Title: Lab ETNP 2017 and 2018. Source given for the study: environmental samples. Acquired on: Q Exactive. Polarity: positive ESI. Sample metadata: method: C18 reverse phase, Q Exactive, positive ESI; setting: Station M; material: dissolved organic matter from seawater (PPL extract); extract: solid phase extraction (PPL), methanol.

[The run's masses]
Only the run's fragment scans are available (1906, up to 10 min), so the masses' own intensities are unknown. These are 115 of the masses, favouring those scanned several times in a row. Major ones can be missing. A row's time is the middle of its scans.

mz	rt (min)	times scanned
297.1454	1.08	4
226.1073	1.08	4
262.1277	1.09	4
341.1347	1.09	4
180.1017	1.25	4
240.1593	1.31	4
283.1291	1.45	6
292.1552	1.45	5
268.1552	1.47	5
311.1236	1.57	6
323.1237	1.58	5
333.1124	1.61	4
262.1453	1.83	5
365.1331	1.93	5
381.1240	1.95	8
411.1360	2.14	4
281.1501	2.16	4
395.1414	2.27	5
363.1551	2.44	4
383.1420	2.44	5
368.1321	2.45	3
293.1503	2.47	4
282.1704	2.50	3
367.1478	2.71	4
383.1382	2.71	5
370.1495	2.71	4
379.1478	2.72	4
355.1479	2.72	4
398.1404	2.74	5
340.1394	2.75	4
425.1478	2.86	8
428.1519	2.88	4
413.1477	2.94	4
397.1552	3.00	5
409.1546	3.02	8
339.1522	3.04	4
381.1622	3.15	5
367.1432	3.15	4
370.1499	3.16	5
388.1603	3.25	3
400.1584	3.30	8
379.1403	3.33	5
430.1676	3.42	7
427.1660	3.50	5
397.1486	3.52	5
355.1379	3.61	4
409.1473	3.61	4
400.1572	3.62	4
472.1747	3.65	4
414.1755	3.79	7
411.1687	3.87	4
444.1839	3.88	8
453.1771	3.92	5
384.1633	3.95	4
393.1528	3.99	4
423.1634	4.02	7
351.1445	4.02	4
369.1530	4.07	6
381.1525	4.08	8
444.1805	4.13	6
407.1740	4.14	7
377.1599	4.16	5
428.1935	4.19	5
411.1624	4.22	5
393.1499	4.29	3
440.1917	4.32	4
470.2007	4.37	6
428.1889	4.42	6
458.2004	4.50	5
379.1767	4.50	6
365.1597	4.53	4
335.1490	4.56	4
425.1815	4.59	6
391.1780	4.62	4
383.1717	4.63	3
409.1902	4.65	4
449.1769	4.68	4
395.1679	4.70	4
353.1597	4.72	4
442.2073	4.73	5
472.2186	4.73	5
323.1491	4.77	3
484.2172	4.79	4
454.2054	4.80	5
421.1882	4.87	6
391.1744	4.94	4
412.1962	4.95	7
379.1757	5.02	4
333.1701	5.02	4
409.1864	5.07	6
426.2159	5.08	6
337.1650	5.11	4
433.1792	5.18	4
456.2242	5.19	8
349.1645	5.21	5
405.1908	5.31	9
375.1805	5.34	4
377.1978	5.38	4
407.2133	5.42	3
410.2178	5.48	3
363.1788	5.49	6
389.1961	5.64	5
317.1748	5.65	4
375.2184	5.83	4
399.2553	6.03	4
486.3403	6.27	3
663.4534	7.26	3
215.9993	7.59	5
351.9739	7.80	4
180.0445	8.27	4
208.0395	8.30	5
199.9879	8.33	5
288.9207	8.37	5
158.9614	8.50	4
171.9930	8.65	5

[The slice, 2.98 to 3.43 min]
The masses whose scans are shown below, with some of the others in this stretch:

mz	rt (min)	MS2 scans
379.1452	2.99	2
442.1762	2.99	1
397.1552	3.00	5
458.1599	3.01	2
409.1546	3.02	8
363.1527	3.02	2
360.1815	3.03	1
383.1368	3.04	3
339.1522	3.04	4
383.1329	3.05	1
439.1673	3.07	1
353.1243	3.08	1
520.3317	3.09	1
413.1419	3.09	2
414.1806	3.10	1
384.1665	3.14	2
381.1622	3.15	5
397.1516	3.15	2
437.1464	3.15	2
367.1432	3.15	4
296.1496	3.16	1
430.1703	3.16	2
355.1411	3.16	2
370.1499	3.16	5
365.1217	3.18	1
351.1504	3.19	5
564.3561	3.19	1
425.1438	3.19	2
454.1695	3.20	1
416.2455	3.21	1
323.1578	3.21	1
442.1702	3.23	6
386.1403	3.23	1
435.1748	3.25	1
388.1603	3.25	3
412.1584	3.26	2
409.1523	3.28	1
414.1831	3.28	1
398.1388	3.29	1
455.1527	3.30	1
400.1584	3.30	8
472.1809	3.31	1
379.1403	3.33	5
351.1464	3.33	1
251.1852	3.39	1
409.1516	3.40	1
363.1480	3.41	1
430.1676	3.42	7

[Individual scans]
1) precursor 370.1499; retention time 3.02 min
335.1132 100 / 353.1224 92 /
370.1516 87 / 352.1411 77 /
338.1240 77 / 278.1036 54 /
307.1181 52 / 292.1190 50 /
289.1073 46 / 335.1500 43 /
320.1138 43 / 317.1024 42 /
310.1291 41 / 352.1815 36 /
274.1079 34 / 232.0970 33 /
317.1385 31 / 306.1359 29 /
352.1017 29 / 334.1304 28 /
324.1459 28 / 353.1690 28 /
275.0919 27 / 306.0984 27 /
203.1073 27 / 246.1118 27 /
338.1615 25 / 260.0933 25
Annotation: Ion formula C17H24NO8+; adduct and structure open.
Peaks: 203.1073 C13H15O2+; 232.0970 C13H14NO3+; 246.1118 C14H16NO3+; 274.1079 C15H16NO4+; 275.0919 C15H15O5+; 278.1036 C14H16NO5+; 289.1073 C16H17O5+; 292.1190 C15H18NO5+; 306.0984 C15H16NO6+; 307.1181 C16H19O6+; 310.1291 C15H20NO6+; 317.1024 C17H17O6+; 320.1138 C16H18NO6+; 324.1459 C16H22NO6+; 334.1304 C17H20NO6+; 335.1132 C17H19O7+; 338.1240 C16H20NO7+; 353.1224 C17H21O8+; 370.1516 C17H24NO8+ precursor

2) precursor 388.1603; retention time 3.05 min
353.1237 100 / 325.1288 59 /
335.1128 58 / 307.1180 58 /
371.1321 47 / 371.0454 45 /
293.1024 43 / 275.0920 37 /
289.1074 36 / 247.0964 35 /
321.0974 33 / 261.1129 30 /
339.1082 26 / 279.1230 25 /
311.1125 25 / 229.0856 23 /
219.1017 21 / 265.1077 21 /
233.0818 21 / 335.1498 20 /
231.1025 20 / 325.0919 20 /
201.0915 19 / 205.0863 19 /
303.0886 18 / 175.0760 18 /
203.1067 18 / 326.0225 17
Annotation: Likely formula C17H22O9 ([M+NH4]+, ion C17H26NO9+).
Peaks: 175.0760 C11H11O2+; 201.0915 C13H13O2+; 203.1067 C13H15O2+; 205.0863 C12H13O3+; 219.1017 C13H15O3+; 229.0856 C14H13O3+; 231.1025 C14H15O3+; 247.0964 C14H15O4+; 261.1129 C15H17O4+; 265.1077 C14H17O5+; 275.0920 C15H15O5+; 279.1230 C15H19O5+; 289.1074 C16H17O5+; 293.1024 C15H17O6+; 307.1180 C16H19O6+; 311.1125 C15H19O7+; 321.0974 C16H17O7+; 325.0919 C15H17O8+; 325.1288 C16H21O7+; 335.1128 C17H19O7+; 339.1082 C16H19O8+; 353.1237 C17H21O8+; 371.1321 C17H23O9+

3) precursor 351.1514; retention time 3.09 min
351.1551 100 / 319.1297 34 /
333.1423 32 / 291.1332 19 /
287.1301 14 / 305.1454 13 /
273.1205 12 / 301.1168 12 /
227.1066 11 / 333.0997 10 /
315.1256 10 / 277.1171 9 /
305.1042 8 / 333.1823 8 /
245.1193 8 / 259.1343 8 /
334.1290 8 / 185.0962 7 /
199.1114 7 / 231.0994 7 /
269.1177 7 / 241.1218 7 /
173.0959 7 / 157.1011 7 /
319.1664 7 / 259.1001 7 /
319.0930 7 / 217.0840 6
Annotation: Reads as calcium adduct ion (CaC12H29N3O4S+).

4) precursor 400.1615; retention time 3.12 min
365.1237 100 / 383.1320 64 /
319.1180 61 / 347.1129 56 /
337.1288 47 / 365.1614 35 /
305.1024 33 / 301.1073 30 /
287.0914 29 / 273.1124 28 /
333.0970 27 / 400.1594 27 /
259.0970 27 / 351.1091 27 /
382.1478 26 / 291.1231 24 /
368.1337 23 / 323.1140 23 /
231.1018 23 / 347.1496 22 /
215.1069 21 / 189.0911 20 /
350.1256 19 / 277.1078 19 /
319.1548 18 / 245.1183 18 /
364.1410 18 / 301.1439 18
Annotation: Ion formula C18H26NO9+; adduct and structure open.
Peaks: 189.0911 C12H13O2+; 215.1069 C14H15O2+; 231.1018 C14H15O3+; 245.1183 C15H17O3+; 259.0970 C15H15O4+; 273.1124 C16H17O4+; 277.1078 C15H17O5+; 287.0914 C16H15O5+; 291.1231 C16H19O5+; 301.1073 C17H17O5+; 305.1024 C16H17O6+; 319.1180 C17H19O6+; 323.1140 C16H19O7+; 333.0970 C17H17O7+; 337.1288 C17H21O7+; 347.1129 C18H19O7+; 351.1091 C17H19O8+; 364.1410 C18H22NO7+; 365.1237 C18H21O8+; 368.1337 C17H22NO8+; 383.1320 C18H23O9+; 400.1594 C18H26NO9+ precursor

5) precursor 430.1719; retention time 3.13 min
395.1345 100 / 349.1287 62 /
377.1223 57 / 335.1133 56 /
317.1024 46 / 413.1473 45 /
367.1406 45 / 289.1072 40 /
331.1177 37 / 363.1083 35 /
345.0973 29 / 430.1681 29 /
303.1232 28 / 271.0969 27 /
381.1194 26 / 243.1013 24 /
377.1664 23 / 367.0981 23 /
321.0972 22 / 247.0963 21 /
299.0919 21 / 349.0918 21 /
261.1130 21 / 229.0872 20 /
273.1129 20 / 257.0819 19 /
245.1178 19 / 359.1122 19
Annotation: Likely formula C19H24O10 ([M+NH4]+, ion C19H28NO10+).
Peaks: 229.0872 C14H13O3+; 245.1178 C15H17O3+; 247.0963 C14H15O4+; 261.1130 C15H17O4+; 271.0969 C16H15O4+; 273.1129 C16H17O4+; 289.1072 C16H17O5+; 299.0919 C17H15O5+; 303.1232 C17H19O5+; 317.1024 C17H17O6+; 321.0972 C16H17O7+; 331.1177 C18H19O6+; 335.1133 C17H19O7+; 345.0973 C18H17O7+; 349.0918 C17H17O8+; 349.1287 C18H21O7+; 359.1122 C19H19O7+; 363.1083 C18H19O8+; 367.1406 C18H23O8+; 377.1223 C19H21O8+; 381.1194 C18H21O9+; 395.1345 C19H23O9+; 430.1681 C19H28NO10+ precursor

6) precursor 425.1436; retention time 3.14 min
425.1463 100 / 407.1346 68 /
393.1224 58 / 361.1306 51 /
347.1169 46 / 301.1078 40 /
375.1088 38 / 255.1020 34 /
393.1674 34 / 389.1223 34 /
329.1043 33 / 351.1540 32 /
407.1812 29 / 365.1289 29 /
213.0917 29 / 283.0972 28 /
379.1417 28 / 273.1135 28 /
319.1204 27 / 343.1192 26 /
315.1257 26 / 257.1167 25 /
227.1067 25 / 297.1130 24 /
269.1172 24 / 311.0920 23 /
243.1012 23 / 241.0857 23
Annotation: Best ion formula, uncertain: C20H25O10+. This scan alone may not settle the call.
Peaks: 213.0917 C14H13O2+; 227.1067 C15H15O2+; 241.0857 C15H13O3+; 243.1012 C15H15O3+; 255.1020 C16H15O3+; 257.1167 C16H17O3+; 269.1172 C17H17O3+; 273.1135 C16H17O4+; 283.0972 C17H15O4+; 297.1130 C18H17O4+; 301.1078 C17H17O5+; 311.0920 C18H15O5+; 343.1192 C19H19O6+; 375.1088 C19H19O8+; 389.1223 C20H21O8+; 407.1346 C20H23O9+; 425.1463 C20H25O10+ precursor

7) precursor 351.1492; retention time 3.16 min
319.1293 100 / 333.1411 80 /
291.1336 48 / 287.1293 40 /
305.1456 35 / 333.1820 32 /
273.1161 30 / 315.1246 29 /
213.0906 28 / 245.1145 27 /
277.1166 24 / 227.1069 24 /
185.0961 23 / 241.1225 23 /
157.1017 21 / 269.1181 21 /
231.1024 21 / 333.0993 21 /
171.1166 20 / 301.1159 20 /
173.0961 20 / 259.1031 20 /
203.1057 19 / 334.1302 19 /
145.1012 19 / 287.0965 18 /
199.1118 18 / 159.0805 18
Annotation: Reads as calcium adduct ion (CaC12H29N3O4S+).

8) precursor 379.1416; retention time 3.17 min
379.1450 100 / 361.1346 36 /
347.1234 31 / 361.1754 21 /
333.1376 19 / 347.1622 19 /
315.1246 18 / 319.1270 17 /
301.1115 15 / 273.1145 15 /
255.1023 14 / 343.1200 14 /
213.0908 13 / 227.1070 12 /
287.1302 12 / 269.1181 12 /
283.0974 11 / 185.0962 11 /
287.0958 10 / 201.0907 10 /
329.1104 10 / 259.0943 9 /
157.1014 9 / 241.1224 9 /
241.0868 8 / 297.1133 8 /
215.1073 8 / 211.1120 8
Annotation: Mass differences fit 2 H2O to 343.1200, CH2O2 to 333.1376, CH2O2 + H2O to 315.1246. Fragments with one fitting formula: 157.1014 C12H13+. No confident formula. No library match.

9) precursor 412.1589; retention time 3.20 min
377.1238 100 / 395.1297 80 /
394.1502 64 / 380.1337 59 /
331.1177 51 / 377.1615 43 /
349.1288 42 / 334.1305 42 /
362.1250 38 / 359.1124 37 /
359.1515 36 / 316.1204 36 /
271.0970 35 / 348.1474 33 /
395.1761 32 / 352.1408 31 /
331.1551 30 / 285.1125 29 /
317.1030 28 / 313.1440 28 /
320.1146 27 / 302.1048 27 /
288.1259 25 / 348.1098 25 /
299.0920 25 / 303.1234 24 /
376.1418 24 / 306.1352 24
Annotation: Best ion formula, uncertain: C19H26NO9+.
Peaks: 271.0970 C16H15O4+; 285.1125 C17H17O4+; 299.0920 C17H15O5+; 303.1234 C17H19O5+; 306.1352 C16H20NO5+; 317.1030 C17H17O6+; 320.1146 C16H18NO6+; 331.1177 C18H19O6+; 349.1288 C18H21O7+; 352.1408 C17H22NO7+; 359.1124 C19H19O7+; 362.1250 C18H20NO7+; 377.1238 C19H21O8+; 380.1337 C18H22NO8+; 394.1502 C19H24NO8+

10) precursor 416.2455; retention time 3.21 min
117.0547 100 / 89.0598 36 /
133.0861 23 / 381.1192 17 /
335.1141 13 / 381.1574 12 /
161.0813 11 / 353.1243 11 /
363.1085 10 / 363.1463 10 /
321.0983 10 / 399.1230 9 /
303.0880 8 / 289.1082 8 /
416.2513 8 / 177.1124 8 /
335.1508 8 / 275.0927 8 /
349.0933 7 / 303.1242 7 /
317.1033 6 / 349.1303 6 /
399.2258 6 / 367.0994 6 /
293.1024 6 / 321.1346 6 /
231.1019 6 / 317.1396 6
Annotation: Fragments with one fitting formula: 133.0861 C6H13O3+, 117.0547 C5H9O3+, 89.0598 C4H9O2+. No confident formula. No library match.

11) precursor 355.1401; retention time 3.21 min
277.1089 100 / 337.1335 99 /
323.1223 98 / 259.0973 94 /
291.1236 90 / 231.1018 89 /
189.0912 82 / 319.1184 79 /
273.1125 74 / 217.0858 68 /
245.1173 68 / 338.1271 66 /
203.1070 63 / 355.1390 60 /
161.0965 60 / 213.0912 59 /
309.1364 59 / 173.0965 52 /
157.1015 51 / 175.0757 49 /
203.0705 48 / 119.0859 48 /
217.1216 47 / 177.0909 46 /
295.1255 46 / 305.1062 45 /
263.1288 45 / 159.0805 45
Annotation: Likely formula C17H22O8 ([M+H]+, ion C17H23O8+).
Peaks: 119.0859 C9H11+; 157.1015 C12H13+; 159.0805 C11H11O+; 161.0965 C11H13O+; 173.0965 C12H13O+; 175.0757 C11H11O2+; 177.0909 C11H13O2+; 189.0912 C12H13O2+; 203.0705 C12H11O3+; 203.1070 C13H15O2+; 213.0912 C14H13O2+; 217.0858 C13H13O3+; 217.1216 C14H17O2+; 231.1018 C14H15O3+; 245.1173 C15H17O3+; 259.0973 C15H15O4+; 263.1288 C15H19O4+; 273.1125 C16H17O4+; 291.1236 C16H19O5+; 319.1184 C17H19O6+; 355.1390 C17H23O8+ precursor

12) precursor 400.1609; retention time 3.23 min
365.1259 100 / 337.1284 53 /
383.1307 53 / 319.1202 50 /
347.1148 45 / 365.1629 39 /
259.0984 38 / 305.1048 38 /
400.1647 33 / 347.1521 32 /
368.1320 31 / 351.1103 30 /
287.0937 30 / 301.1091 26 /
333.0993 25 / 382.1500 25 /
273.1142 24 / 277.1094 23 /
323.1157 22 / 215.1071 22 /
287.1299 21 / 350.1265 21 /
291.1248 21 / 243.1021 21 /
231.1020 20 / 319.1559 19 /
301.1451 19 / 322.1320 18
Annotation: Best ion formula, uncertain: C18H26NO9+. This scan alone may not settle the call.

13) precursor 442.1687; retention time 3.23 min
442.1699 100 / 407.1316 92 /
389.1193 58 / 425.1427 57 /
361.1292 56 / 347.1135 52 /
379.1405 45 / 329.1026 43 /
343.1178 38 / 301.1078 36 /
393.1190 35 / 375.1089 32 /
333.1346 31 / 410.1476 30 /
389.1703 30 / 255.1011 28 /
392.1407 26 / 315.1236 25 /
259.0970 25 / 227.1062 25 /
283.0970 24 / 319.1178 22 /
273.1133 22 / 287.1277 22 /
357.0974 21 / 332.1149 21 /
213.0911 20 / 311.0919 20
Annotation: Ion formula C20H28NO10+; adduct and structure open.
Peaks: 213.0911 C14H13O2+; 227.1062 C15H15O2+; 259.0970 C15H15O4+; 273.1133 C16H17O4+; 283.0970 C17H15O4+; 287.1277 C17H19O4+; 301.1078 C17H17O5+; 311.0919 C18H15O5+; 315.1236 C18H19O5+; 319.1178 C17H19O6+; 329.1026 C18H17O6+; 333.1346 C18H21O6+; 343.1178 C19H19O6+; 347.1135 C18H19O7+; 357.0974 C19H17O7+; 361.1292 C19H21O7+; 375.1089 C19H19O8+; 379.1405 C19H23O8+; 393.1190 C19H21O9+; 425.1427 C20H25O10+; 442.1699 C20H28NO10+ precursor

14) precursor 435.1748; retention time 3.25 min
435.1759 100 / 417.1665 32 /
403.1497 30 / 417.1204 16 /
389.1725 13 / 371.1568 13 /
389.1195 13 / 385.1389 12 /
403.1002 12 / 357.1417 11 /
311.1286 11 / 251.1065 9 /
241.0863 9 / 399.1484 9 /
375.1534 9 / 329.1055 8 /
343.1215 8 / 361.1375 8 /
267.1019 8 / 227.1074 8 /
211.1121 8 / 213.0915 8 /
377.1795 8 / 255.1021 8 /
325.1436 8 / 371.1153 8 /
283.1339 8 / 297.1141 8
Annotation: Mass differences fit CH4O to 403.1497, C2H4O2 to 375.1534. No confident formula. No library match.

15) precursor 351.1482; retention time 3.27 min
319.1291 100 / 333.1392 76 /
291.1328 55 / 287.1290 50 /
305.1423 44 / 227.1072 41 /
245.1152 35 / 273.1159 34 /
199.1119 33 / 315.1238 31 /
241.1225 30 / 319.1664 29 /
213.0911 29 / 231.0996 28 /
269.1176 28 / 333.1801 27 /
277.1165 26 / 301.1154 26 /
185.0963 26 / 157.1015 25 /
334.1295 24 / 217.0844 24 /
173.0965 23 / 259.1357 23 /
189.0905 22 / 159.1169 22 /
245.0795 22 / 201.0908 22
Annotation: Reads as calcium adduct ion (CaC12H29N3O4S+).

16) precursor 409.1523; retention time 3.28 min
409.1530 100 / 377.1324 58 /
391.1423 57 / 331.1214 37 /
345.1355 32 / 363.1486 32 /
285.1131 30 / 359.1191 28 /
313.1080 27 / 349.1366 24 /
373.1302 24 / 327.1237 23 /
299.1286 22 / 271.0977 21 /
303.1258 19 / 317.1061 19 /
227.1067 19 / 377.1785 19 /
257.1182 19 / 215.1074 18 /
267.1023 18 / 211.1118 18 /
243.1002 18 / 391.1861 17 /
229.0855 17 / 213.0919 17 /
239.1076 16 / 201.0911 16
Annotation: Reads as calcium adduct ion (CaC14H31N3O6S+).

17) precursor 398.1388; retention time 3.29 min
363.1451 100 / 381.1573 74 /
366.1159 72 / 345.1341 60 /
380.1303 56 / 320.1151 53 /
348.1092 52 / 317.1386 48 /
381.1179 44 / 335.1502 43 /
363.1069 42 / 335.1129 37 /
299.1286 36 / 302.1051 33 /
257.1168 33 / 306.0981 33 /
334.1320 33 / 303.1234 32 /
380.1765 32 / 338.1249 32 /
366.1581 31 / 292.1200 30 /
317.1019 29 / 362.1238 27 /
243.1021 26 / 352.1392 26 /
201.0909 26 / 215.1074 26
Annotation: Reads as metal adduct ion.

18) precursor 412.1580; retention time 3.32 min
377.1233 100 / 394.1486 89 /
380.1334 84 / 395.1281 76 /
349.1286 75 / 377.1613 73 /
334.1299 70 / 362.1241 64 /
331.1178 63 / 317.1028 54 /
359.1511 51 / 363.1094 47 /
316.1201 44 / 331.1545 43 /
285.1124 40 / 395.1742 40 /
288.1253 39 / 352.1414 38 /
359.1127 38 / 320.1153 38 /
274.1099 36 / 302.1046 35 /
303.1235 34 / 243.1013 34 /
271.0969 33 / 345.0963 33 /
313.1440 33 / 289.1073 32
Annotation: Best ion formula, uncertain: C19H26NO9+.
Peaks: 243.1013 C15H15O3+; 271.0969 C16H15O4+; 285.1124 C17H17O4+; 289.1073 C16H17O5+; 303.1235 C17H19O5+; 317.1028 C17H17O6+; 331.1178 C18H19O6+; 334.1299 C17H20NO6+; 345.0963 C18H17O7+; 349.1286 C18H21O7+; 359.1127 C19H19O7+; 362.1241 C18H20NO7+; 363.1094 C18H19O8+; 377.1233 C19H21O8+; 380.1334 C18H22NO8+; 394.1486 C19H24NO8+

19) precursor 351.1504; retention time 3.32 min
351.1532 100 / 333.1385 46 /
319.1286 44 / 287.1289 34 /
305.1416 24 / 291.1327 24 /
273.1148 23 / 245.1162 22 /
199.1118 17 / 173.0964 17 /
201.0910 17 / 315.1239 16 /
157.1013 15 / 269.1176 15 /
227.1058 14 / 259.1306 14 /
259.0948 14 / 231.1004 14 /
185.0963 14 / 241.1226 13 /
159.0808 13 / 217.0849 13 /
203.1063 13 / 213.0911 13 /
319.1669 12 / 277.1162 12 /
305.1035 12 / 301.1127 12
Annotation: Reads as calcium adduct ion (CaC12H29N3O4S+).

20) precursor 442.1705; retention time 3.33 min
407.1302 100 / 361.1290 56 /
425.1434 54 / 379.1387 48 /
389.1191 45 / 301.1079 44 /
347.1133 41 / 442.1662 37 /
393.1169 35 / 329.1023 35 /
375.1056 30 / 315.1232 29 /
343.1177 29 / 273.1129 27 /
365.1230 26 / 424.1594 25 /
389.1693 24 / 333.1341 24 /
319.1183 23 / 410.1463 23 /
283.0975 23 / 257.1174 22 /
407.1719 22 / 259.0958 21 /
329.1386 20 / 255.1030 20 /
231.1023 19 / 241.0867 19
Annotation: Ion formula C20H28NO10+; adduct and structure open.
Peaks: 231.1023 C14H15O3+; 241.0867 C15H13O3+; 257.1174 C16H17O3+; 259.0958 C15H15O4+; 273.1129 C16H17O4+; 283.0975 C17H15O4+; 301.1079 C17H17O5+; 315.1232 C18H19O5+; 319.1183 C17H19O6+; 329.1023 C18H17O6+; 329.1386 C19H21O5+; 333.1341 C18H21O6+; 343.1177 C19H19O6+; 347.1133 C18H19O7+; 361.1290 C19H21O7+; 365.1230 C18H21O8+; 379.1387 C19H23O8+; 389.1693 C17H27NO9+•; 393.1169 C19H21O9+; 410.1463 C19H24NO9+; 424.1594 C20H26NO9+; 425.1434 C20H25O10+; 442.1662 C20H28NO10+ precursor

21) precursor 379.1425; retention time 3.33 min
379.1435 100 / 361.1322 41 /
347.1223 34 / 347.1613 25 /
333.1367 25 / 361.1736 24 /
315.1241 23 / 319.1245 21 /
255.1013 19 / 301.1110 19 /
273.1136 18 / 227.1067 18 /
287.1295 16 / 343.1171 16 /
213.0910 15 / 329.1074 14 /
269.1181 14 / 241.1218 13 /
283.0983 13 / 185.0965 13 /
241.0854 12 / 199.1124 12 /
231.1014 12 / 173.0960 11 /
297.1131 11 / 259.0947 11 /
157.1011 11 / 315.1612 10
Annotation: Best ion formula, uncertain: C19H24ClN2O4+. This scan alone may not settle the call.
Peaks: 157.1011 C12H13+; 173.0960 C12H13O+; 185.0965 C13H13O+; 199.1124 C14H15O+; 213.0910 C14H13O2+; 227.1067 C15H15O2+; 231.1014 C14H15O3+; 241.0854 C15H13O3+; 241.1218 C16H17O2+; 255.1013 C16H15O3+; 269.1181 C17H17O3+; 273.1136 C16H17O4+; 283.0983 C14H18ClNO3+•; 297.1131 C15H20ClNO3+•; 301.1110 C17H18ClN2O+; 315.1241 C15H22ClNO4+•; 333.1367 C18H22ClN2O2+; 361.1322 C19H22ClN2O3+; 379.1435 C19H24ClN2O4+ precursor

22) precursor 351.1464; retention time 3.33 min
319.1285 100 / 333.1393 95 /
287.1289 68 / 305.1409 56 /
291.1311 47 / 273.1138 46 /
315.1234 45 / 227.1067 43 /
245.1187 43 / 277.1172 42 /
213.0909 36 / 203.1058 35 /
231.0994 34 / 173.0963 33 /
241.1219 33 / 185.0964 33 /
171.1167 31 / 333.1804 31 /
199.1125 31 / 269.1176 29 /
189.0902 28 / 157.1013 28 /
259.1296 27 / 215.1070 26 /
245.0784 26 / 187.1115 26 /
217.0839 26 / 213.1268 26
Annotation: Reads as calcium adduct ion (CaC12H29N3O4S+).

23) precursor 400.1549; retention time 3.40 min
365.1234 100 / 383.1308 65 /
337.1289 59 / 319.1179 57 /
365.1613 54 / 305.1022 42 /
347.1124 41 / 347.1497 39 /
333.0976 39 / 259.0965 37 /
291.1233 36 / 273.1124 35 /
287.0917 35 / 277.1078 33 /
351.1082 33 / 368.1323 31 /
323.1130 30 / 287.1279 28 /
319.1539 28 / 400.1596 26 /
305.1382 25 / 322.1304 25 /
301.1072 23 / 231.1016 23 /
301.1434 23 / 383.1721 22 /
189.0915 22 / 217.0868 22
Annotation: Reads as metal adduct ion.

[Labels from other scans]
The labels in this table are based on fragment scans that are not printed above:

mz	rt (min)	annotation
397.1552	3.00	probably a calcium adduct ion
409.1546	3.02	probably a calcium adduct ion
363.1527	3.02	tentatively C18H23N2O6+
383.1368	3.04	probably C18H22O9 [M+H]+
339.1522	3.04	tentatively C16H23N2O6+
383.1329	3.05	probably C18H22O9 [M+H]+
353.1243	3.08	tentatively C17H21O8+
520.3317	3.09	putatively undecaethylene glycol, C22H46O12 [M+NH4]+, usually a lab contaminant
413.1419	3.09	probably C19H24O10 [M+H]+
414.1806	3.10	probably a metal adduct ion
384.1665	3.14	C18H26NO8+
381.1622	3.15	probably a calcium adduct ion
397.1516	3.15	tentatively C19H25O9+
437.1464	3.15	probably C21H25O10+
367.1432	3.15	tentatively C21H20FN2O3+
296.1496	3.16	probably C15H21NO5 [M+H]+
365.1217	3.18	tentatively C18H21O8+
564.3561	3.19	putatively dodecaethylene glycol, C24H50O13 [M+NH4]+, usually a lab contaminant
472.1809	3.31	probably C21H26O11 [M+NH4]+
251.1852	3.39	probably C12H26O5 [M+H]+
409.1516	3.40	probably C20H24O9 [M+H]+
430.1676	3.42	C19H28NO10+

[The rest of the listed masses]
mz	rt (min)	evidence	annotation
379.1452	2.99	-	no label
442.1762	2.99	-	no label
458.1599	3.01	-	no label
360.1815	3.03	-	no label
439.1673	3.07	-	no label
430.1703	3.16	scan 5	probably C19H24O10 [M+NH4]+
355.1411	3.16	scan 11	probably C17H22O8 [M+H]+
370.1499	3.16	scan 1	C17H24NO8+
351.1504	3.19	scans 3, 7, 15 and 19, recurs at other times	probably a calcium adduct ion (perhaps background, or a peak's tail)
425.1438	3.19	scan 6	tentatively C20H25O10+
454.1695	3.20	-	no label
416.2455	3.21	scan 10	no label
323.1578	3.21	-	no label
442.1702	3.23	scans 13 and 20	C20H28NO10+
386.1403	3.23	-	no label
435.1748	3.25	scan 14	no label
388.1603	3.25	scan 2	probably C17H22O9 [M+NH4]+
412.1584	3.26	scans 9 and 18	tentatively C19H26NO9+
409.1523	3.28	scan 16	probably a calcium adduct ion
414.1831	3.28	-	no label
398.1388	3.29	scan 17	probably a metal adduct ion
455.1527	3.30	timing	probably [M+H]+ of the molecule that gives 472.1809 (C21H26O11)
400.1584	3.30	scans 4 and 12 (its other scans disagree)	C18H26NO9+
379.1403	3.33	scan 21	tentatively C19H24ClN2O4+
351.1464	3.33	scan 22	probably a calcium adduct ion
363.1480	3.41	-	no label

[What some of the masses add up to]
- At 3.31 min, 2 masses probably come from one molecule, C21H26O11: 472.1809 [M+NH4]+ and 455.1527 [M+H]+.